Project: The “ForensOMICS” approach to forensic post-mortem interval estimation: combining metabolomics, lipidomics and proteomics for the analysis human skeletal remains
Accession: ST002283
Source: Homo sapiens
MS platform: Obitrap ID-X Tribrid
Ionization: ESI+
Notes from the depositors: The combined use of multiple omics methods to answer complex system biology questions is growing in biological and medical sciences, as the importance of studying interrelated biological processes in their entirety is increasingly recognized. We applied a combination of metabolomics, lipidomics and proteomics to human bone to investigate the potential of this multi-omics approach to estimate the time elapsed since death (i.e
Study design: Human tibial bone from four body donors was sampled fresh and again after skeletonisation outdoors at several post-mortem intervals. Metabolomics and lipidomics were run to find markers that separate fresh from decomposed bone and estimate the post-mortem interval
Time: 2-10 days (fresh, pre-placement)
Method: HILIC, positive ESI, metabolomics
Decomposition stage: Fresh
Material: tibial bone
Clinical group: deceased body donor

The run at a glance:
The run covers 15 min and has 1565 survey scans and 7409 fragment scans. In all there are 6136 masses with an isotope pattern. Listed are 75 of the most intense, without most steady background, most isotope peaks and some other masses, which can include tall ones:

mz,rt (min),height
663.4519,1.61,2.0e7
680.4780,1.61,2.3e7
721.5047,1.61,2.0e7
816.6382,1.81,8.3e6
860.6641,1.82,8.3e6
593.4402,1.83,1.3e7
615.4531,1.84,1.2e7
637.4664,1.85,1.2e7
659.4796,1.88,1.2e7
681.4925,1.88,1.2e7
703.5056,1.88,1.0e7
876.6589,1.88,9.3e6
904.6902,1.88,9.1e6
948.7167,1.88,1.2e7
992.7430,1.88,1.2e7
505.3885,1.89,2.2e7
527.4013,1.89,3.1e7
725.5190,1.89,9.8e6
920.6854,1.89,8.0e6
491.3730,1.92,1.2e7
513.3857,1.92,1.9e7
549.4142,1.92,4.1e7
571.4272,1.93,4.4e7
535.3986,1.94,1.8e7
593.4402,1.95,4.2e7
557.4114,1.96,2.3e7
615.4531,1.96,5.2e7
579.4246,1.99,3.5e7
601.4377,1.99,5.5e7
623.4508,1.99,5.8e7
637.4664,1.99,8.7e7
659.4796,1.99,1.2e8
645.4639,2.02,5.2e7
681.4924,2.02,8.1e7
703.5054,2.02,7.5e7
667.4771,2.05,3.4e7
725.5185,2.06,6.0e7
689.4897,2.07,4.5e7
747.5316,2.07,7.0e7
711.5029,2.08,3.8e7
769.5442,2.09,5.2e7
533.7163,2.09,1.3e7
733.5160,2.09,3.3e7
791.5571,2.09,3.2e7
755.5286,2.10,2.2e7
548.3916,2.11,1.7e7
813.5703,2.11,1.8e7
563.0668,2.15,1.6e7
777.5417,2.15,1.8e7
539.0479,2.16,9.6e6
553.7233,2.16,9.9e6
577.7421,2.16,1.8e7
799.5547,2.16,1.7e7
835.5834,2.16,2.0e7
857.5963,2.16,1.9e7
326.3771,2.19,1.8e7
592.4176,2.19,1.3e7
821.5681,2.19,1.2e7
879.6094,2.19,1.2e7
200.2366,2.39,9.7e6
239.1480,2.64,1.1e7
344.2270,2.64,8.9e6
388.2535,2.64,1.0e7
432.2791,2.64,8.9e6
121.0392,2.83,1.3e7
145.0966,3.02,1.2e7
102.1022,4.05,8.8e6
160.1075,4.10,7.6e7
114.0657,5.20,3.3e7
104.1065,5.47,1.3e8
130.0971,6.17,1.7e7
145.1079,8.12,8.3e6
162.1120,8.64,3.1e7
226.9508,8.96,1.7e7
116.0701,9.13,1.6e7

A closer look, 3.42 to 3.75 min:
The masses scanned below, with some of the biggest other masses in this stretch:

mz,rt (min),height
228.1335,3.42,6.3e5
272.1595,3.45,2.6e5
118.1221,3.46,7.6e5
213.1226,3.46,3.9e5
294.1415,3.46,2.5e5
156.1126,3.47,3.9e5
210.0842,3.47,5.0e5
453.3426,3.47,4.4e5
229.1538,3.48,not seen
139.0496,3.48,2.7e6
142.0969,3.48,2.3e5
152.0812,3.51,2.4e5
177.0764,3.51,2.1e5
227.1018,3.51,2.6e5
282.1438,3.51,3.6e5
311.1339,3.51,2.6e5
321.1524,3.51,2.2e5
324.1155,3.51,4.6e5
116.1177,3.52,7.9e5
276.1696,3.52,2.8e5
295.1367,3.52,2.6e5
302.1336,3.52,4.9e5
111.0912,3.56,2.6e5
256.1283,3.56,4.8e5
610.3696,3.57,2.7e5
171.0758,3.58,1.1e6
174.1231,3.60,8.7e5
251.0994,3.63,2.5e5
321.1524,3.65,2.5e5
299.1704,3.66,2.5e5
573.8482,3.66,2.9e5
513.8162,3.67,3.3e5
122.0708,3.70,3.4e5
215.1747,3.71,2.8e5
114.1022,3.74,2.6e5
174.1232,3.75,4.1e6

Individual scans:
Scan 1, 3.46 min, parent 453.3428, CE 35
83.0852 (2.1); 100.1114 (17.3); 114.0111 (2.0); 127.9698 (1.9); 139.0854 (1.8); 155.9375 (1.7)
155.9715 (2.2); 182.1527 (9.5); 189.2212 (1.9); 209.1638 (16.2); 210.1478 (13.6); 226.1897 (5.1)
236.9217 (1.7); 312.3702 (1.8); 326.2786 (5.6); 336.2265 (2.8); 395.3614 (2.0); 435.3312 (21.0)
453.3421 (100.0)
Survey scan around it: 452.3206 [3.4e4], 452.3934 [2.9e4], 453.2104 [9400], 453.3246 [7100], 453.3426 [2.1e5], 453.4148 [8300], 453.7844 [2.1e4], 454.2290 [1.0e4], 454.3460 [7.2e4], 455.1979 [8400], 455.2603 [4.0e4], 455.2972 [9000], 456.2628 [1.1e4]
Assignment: The ion is C24H45N4O4+.
Peak formulas, by exact mass: m/z 83.0852 C6H11+ | m/z 100.1114 C6H14N+ | m/z 139.0854 C7H11N2O+ | m/z 182.1527 C11H20NO+ | m/z 209.1638 C12H21N2O+ | m/z 210.1478 C12H20NO2+ | m/z 226.1897 C12H24N3O+ | m/z 326.2786 C18H36N3O2+ | m/z 336.2265 C18H30N3O3+ | m/z 435.3312 C24H43N4O3+ loss of H2O | m/z 453.3421 C24H45N4O4+ precursor

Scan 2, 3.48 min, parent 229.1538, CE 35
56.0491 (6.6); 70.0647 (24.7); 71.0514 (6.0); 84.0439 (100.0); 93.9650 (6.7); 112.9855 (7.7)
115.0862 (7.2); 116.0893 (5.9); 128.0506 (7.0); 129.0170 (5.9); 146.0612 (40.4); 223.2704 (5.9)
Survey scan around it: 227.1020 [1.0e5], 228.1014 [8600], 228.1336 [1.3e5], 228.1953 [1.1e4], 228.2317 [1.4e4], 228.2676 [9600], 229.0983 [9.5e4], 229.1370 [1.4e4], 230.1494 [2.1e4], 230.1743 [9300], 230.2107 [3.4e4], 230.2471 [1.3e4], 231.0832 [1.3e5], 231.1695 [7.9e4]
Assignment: Ion formula probably C11H21N2O3+. This scan alone may not settle the call.
Peak formulas, by exact mass: m/z 56.0491 C3H6N+ | m/z 70.0647 C4H8N+ | m/z 84.0439 C4H6NO+ | m/z 115.0862 C5H11N2O+

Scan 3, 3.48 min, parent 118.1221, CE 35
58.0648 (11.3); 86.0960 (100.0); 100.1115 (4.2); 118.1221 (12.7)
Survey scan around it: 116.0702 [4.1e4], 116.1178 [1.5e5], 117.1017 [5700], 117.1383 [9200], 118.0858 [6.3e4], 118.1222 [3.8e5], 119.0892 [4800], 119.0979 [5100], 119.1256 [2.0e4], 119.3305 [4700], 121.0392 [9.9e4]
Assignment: The ion is C6H16NO+.
Peak formulas, by exact mass: m/z 58.0648 C3H8N+ loss of C3H8O | m/z 86.0960 C5H12N+ loss of CH4O | m/z 100.1115 C6H14N+ loss of H2O | m/z 118.1221 C6H16NO+ precursor

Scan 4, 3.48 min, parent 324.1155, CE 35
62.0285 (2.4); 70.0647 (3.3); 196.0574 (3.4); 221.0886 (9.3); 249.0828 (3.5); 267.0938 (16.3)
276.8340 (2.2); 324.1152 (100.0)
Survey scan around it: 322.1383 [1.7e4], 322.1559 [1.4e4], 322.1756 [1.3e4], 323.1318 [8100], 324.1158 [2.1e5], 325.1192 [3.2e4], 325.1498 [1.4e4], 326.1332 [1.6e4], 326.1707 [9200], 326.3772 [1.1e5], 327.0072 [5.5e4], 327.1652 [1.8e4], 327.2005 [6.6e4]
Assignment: Ion C12H19N3NaO6+, likely [M+Na]+ of C12H19N3O6; structure open.
Peak formulas, by exact mass: m/z 70.0647 C4H8N+ | m/z 196.0574 C7H11NNaO4+ | m/z 221.0886 C9H14N2NaO3+ | m/z 249.0828 C10H14N2NaO4+ loss of C2H5NO2 | m/z 267.0938 C10H16N2NaO5+ loss of C2H3NO | m/z 324.1152 C12H19N3NaO6+ precursor
Chance of each structure for C12H19N3O6 [M+Na]+: CC(=O)N1CC(O)CC1C(=O)NC(C)C(=O)NCC(=O)O (in silico) 10% | something else 90%

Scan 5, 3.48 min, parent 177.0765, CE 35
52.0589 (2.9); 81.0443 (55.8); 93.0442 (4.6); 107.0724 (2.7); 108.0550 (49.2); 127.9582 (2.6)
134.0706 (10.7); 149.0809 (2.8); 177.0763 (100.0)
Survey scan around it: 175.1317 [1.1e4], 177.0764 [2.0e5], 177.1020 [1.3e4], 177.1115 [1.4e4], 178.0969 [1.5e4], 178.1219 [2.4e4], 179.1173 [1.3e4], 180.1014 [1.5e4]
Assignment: The ion is C8H9N4O+.
Peak formulas, by exact mass: m/z 81.0443 C4H5N2+ loss of C4H4N2O | m/z 93.0442 C5H5N2+ loss of C3H4N2O | m/z 108.0550 C5H6N3+ loss of C3H3NO | m/z 134.0706 C7H8N3+ loss of HNCO | m/z 149.0809 C7H9N4+ loss of CO | m/z 177.0763 C8H9N4O+ precursor

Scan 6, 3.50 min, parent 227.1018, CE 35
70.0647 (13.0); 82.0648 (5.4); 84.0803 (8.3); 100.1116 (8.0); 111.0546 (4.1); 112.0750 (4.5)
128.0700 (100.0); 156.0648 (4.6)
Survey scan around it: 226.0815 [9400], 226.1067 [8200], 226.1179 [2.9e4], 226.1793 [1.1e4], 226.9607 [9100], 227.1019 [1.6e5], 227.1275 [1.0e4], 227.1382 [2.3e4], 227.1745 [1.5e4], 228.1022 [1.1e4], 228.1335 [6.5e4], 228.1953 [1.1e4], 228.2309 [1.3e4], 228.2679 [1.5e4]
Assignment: Ion C10H15N2O4+, likely [M+H]+ of C10H14N2O4; structure open.
Peak formulas, by exact mass: m/z 70.0647 C4H8N+ | m/z 82.0648 C5H8N+ | m/z 84.0803 C5H10N+ | m/z 111.0546 C5H7N2O+ | m/z 112.0750 C6H10NO+ | m/z 128.0700 C6H10NO2+ loss of C4H5NO2 | m/z 156.0648 C7H10NO3+ loss of C3H5NO

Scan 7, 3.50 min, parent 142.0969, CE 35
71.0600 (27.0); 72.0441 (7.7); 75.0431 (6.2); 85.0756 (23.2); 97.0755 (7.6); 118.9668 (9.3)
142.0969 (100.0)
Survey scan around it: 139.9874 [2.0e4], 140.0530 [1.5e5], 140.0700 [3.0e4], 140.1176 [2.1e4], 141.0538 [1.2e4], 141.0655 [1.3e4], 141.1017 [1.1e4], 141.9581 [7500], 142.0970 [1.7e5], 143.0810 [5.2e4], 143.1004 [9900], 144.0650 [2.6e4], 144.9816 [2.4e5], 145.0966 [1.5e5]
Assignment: The ion is C6H12N3O+.
Peak formulas, by exact mass: m/z 71.0600 C3H7N2+ loss of C3H5NO | m/z 72.0441 C3H6NO+ loss of C3H6N2 | m/z 85.0756 C4H9N2+ loss of C2H3NO | m/z 97.0755 C5H9N2+ loss of CH3NO | m/z 142.0969 C6H12N3O+ precursor

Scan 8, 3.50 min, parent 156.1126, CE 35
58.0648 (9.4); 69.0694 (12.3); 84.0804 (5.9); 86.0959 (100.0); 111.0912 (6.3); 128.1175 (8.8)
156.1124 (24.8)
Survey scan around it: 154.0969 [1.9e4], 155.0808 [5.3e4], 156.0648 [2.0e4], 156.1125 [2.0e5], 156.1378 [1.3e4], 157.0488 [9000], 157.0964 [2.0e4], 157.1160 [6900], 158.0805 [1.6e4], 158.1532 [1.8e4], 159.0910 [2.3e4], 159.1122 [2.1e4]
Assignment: The ion is C7H14N3O+.
Peak formulas, by exact mass: m/z 58.0648 C3H8N+ loss of C4H6N2O | m/z 69.0694 C5H9+ loss of C2H5N3O | m/z 84.0804 C5H10N+ loss of C2H4N2O | m/z 86.0959 C5H12N+ loss of C2H2N2O | m/z 111.0912 C6H11N2+ loss of CH3NO | m/z 128.1175 C6H14N3+ loss of CO | m/z 156.1124 C7H14N3O+ precursor

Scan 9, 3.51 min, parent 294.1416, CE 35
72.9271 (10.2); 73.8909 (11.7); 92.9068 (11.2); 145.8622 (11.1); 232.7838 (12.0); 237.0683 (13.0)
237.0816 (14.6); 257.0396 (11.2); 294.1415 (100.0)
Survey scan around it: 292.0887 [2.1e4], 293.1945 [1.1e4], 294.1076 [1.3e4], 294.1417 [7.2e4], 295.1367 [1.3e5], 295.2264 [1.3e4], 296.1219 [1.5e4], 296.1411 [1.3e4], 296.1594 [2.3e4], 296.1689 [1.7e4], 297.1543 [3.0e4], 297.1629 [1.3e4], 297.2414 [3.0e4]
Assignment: The ion is C12H21N3NaO4+. Another ion of the same compound would help confirm this.

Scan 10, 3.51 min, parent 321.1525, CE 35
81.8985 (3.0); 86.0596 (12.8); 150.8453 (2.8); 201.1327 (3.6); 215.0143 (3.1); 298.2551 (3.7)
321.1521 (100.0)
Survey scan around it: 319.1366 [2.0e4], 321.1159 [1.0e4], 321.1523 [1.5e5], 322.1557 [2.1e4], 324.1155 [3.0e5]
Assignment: The ion is C13H22N4NaO4+. Another ion of the same compound would help confirm this.
Peak formulas, by exact mass: m/z 86.0596 C4H8NO+ | m/z 201.1327 C8H17N4O2+ | m/z 321.1521 C13H22N4NaO4+ precursor

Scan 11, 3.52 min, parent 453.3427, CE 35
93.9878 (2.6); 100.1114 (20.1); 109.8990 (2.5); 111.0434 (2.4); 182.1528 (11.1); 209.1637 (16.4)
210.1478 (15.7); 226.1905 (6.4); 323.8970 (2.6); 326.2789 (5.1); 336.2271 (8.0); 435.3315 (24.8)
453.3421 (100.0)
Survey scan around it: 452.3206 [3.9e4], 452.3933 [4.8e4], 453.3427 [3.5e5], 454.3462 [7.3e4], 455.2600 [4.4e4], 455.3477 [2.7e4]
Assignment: The ion is C24H45N4O4+. Class: Lactams.
Peak formulas, by exact mass: m/z 100.1114 C6H14N+ | m/z 111.0434 C6H7O2+ | m/z 182.1528 C11H20NO+ | m/z 209.1637 C12H21N2O+ | m/z 210.1478 C12H20NO2+ | m/z 226.1905 C12H24N3O+ | m/z 326.2789 C18H36N3O2+ | m/z 336.2271 C18H30N3O3+ | m/z 435.3315 C24H43N4O3+ loss of H2O | m/z 453.3421 C24H45N4O4+ precursor

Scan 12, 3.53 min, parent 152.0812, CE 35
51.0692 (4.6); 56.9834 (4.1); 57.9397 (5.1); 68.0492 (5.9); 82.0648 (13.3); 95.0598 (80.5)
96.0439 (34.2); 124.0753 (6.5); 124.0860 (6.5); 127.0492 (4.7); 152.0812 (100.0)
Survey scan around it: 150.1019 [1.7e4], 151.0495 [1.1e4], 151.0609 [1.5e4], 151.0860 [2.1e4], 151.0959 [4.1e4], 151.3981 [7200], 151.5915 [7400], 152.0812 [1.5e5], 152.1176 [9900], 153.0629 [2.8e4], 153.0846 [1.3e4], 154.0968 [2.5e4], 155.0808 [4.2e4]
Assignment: The ion is C7H10N3O+.
Peak formulas, by exact mass: m/z 68.0492 C4H6N+ loss of C3H4N2O | m/z 82.0648 C5H8N+ loss of C2H2N2O | m/z 95.0598 C5H7N2+ loss of C2H3NO | m/z 96.0439 C5H6NO+ loss of C2H4N2 | m/z 124.0860 C6H10N3+ loss of CO | m/z 152.0812 C7H10N3O+ precursor

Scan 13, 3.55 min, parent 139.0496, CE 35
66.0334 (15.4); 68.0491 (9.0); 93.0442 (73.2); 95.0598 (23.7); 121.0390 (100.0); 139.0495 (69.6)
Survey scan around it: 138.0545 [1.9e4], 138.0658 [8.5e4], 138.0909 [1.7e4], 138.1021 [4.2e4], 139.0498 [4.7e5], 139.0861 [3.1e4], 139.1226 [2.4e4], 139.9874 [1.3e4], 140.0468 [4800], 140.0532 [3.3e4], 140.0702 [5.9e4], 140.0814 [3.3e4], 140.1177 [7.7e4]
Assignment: Putatively Urocanic acid (C6H6N2O2, [M+H]+): O=C(O)C=Cc1cnc[nH]1 A positional isomer or stereoisomer could give the same spectrum.
Peak formulas, by exact mass: m/z 66.0334 C4H4N+ loss of C2H3NO2 | m/z 68.0491 C4H6N+ loss of C2HNO2 | m/z 93.0442 C5H5N2+ loss of CH2O2 | m/z 95.0598 C5H7N2+ loss of CO2 | m/z 121.0390 C6H5N2O+ loss of H2O | m/z 139.0495 C6H7N2O2+ precursor

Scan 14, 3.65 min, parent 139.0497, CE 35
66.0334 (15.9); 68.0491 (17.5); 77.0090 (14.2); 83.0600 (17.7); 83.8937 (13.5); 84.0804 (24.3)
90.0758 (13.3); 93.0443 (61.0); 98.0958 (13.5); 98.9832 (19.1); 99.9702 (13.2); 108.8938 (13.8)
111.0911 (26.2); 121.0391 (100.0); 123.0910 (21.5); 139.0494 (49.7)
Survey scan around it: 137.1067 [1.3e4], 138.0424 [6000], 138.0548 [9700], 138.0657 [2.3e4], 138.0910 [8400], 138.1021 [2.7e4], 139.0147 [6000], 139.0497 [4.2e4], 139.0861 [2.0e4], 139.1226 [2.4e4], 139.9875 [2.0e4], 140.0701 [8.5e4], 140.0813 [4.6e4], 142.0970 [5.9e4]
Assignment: Ion C6H7N2O2+, likely [M+H]+ of C6H6N2O2; structure open.
Peak formulas, by exact mass: m/z 66.0334 C4H4N+ loss of C2H3NO2 | m/z 68.0491 C4H6N+ loss of C2HNO2 | m/z 83.0600 C4H7N2+ loss of C2O2 | m/z 93.0443 C5H5N2+ loss of CH2O2 | m/z 121.0391 C6H5N2O+ loss of H2O | m/z 139.0494 C6H7N2O2+ precursor
Chance of each structure for C6H6N2O2 [M+H]+: Urocanic acid, O=C(O)C=Cc1cnc[nH]1 39% | 2-aminonicotinic acid, Nc1ncccc1C(=O)O 3% | 4-aminonicotinic acid, Nc1ccncc1C(=O)O 3% | Nicoxamat, O=C(NO)c1cccnc1 3% | something else 52%

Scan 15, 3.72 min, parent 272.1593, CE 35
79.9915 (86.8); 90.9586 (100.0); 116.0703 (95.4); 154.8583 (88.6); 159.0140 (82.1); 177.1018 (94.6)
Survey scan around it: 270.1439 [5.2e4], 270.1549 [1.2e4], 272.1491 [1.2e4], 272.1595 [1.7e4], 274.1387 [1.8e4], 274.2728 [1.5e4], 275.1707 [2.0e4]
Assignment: The ion is C12H22N3O4+. This scan alone may not settle the call. Some main peaks are unassigned, so the spectrum may be mixed.

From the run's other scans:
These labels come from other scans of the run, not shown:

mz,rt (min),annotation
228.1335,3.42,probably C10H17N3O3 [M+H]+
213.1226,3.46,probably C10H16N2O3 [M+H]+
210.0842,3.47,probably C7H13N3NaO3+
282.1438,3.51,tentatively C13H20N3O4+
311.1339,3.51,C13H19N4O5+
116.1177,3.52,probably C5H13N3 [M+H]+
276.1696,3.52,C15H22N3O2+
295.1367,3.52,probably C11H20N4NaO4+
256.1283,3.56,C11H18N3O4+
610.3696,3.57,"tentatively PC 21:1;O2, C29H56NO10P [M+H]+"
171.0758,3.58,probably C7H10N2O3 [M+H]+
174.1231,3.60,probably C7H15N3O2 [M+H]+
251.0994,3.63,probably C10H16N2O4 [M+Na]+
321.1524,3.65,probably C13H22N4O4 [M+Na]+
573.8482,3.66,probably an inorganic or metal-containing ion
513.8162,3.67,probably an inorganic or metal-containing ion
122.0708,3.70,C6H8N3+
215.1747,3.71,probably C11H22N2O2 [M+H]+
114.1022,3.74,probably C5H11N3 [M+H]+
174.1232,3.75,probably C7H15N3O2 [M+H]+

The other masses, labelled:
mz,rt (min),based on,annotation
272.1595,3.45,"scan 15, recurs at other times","probably C12H22N3O4+ (the spectrum may be mixed) (perhaps background, or a peak's tail)"
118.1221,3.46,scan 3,C6H16NO+
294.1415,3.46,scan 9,probably C12H21N3NaO4+
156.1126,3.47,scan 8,C7H14N3O+
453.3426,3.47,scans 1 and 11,C24H45N4O4+
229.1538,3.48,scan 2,"tentatively C11H21N2O3+ (not in the survey scan, so doubtful)"
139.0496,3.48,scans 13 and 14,"putatively Urocanic acid, C6H6N2O2 [M+H]+"
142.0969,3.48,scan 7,C6H12N3O+
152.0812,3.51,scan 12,C7H10N3O+
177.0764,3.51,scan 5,C8H9N4O+
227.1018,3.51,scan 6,probably C10H14N2O4 [M+H]+
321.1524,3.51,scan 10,probably C13H22N4NaO4+
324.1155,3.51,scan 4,probably C12H19N3O6 [M+Na]+
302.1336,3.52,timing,probably [M+H]+ of the molecule that gives 324.1155 (C12H19N3O6)
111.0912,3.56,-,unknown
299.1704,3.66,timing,probably [M+H]+ of the molecule that gives 321.1524 (C13H22N4O4)

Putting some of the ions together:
- At 3.51 min, 2 masses probably come from one molecule, C12H19N3O6: 324.1155 [M+Na]+ and 302.1336 [M+H]+.
- At 3.65 min, 2 masses probably come from one molecule, C13H22N4O4: 321.1524 [M+Na]+ and 299.1704 [M+H]+.